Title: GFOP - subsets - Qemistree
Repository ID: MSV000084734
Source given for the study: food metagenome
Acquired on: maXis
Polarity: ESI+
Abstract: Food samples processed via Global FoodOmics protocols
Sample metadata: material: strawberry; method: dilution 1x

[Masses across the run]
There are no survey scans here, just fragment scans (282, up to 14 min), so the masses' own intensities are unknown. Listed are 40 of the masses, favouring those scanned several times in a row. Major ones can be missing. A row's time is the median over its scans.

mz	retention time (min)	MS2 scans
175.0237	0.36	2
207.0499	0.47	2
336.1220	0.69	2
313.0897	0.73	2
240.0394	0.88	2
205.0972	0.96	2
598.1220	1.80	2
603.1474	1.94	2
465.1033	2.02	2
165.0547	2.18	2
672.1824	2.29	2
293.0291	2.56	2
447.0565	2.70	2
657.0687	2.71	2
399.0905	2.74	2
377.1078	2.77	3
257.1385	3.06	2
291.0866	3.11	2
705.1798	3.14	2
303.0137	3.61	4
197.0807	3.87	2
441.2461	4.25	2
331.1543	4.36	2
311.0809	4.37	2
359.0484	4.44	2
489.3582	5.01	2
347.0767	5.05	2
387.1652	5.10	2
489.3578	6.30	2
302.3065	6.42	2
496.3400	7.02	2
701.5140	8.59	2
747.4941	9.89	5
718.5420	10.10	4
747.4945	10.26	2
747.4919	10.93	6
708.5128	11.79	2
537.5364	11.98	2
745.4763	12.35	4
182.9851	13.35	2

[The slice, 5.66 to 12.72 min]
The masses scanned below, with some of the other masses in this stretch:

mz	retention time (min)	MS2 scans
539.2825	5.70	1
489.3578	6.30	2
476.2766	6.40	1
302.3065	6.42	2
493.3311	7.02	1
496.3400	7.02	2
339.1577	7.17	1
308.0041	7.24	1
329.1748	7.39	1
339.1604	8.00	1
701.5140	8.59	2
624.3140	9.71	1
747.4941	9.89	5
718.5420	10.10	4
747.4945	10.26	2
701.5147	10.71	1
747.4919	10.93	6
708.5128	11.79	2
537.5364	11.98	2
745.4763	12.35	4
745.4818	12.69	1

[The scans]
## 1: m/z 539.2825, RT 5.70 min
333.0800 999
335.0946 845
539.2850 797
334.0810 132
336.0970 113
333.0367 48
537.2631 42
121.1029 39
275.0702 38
Ion C26H44NaO10+, likely [M+Na]+ of C26H44O10; structure open. Confidence 0.99. Likely class: Prenol lipids.
Peaks:
  333.0800: C11H18NaO10+
  335.0946: C11H20NaO10+
  539.2850: C26H44NaO10+ (precursor)
Candidates for C26H44O10 [M+Na]+, with the chance of each:
  18% CC1CCC(C(C)(C)OC2OC(COC3OCC(O)C(O)C3O)C(O)C(O)C2O)CC2=C1CCC2C
  17% C=CC(C)(CCC=C(C)CCC=C(C)C)OC1OC(COC2OCC(O)C(O)C2O)C(O)C(O)C1O (in silico)
  65% not listed

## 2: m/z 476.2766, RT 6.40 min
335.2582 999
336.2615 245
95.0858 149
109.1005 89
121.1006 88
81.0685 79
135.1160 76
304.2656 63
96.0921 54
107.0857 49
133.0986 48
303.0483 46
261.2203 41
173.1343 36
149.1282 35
Fragments are those of a lysophosphatidylethanolamine. Mass fits LPE 18:3, C23H42NO7P, as [M+H]+. Double-bond position and branching are not determined.
Peaks:
  95.0858: C7H11+
  107.0857: C8H11+
  109.1005: C8H13+
  121.1006: C9H13+
  135.1160: C10H15+
  335.2582: C21H35O3+

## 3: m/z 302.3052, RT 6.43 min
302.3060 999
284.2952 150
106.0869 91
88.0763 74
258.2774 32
Ion C18H40NO2+, likely [M+H]+ of C18H39NO2; structure open. Confidence 0.93.
Peaks:
  88.0763: C4H10NO+
  106.0869: C4H12NO2+
  284.2952: C18H38NO+
  302.3060: C18H40NO2+ (precursor)
Candidates for C18H39NO2 [M+H]+, with the chance of each:
  39% 2,2'-(Tetradecylimino)diethanol, CCCCCCCCCCCCCCN(CCO)CCO
  61% not listed

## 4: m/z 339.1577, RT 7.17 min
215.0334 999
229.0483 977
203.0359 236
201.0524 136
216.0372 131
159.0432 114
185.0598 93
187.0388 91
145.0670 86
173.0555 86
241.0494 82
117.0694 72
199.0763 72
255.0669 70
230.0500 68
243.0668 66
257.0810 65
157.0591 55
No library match. No confident formula. Small ions: 117.0694 C9H9+.

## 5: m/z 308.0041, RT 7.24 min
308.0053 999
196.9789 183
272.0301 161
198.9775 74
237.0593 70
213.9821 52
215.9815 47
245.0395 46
[M+H]+ of C15H8Cl2FNO: Quinoxyfen, Fc1ccc(Oc2ccnc3cc(Cl)cc(Cl)c23)cc1.

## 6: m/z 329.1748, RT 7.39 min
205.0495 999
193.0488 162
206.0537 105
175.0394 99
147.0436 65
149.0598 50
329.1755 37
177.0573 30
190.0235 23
Ion C20H25O4+, likely [M+H]+ of C20H24O4; structure open. Confidence 0.95.
Peaks:
  147.0436: C9H7O2+
  149.0598: C9H9O2+
  175.0394: C10H7O3+
  193.0488: C10H9O4+
  205.0495: C11H9O4+
  329.1755: C20H25O4+ (precursor)

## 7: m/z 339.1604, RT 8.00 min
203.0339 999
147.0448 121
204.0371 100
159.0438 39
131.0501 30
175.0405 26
Likely Bergamottin, CC(C)=CCCC(C)=CCOc1c2ccoc2cc2oc(=O)ccc12 (C21H22O4, [M+H]+). Confidence 0.72.
Peaks:
  147.0448: C9H7O2+
  203.0339: C11H7O4+
Candidates for C21H22O4 [M+H]+, with the chance of each:
  72% Bergamottin, CC(C)=CCCC(C)=CCOc1c2ccoc2cc2oc(=O)ccc12
  28% not listed

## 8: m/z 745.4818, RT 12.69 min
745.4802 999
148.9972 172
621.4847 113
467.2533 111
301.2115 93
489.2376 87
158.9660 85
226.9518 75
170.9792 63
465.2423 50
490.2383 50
Ion C41H71NaO8P+, likely [M+Na]+ of C41H71O8P; structure open. Confidence 0.81. Likely class: Glycerophospholipids. This scan alone may not settle the call.
Peaks:
  148.9972: C2H7NaO4P+
  465.2423: C25H38O6P+
  467.2533: C23H41NaO6P+
  489.2376: C25H39NaO6P+
  621.4847: C39H66NaO4+
  745.4802: C41H71NaO8P+ (precursor)

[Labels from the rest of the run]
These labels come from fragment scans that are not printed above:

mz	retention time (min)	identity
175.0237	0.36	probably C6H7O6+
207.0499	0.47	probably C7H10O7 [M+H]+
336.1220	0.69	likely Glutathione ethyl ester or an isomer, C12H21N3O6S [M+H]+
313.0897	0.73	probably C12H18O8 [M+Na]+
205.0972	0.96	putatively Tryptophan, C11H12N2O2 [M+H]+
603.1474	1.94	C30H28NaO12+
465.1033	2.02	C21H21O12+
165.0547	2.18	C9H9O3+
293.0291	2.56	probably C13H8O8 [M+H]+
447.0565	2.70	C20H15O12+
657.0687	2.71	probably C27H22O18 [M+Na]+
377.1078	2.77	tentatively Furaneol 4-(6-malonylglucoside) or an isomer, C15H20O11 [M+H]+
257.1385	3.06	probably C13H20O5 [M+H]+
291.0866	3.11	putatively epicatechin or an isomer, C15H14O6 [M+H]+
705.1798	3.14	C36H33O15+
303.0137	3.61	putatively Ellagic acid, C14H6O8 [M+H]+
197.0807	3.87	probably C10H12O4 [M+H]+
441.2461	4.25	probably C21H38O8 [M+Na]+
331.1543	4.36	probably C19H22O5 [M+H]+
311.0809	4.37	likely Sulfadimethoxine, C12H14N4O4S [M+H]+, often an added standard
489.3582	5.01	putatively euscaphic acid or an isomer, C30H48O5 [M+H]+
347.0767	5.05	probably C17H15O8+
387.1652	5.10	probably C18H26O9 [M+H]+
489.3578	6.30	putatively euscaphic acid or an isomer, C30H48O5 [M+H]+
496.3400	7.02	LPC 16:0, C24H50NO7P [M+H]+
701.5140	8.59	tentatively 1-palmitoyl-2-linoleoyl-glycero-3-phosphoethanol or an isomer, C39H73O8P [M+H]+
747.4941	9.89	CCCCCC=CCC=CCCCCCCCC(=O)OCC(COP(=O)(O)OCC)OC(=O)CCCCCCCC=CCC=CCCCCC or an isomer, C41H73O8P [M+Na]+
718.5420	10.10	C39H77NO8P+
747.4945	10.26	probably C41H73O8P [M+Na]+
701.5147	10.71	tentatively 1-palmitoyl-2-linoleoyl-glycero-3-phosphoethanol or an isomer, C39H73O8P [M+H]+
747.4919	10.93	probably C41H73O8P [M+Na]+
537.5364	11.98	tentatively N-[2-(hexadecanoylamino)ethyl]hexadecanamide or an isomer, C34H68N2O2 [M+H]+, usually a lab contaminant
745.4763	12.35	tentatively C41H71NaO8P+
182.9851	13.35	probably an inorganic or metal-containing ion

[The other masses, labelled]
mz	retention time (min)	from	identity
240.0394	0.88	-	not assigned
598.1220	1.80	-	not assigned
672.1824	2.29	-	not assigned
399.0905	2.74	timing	probably [M+Na]+ of the molecule that gives 377.1078 (tentatively Furaneol 4-(6-malonylglucoside) or an isomer)
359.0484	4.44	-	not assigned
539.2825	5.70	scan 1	probably C26H44O10 [M+Na]+
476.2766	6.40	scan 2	LPE 18:3, C23H42NO7P [M+H]+
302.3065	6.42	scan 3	probably C18H39NO2 [M+H]+
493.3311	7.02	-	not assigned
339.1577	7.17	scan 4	not assigned
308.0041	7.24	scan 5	likely Quinoxyfen, C15H8Cl2FNO [M+H]+
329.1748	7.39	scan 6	probably C20H24O4 [M+H]+
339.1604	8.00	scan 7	likely Bergamottin, C21H22O4 [M+H]+
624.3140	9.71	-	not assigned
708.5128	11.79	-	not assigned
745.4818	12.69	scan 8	probably C41H71O8P [M+Na]+

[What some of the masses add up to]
- At 2.77 min, 2 masses probably come from one molecule, tentatively Furaneol 4-(6-malonylglucoside) or an isomer (C15H20O11): 377.1078 [M+H]+ and 399.0905 [M+Na]+.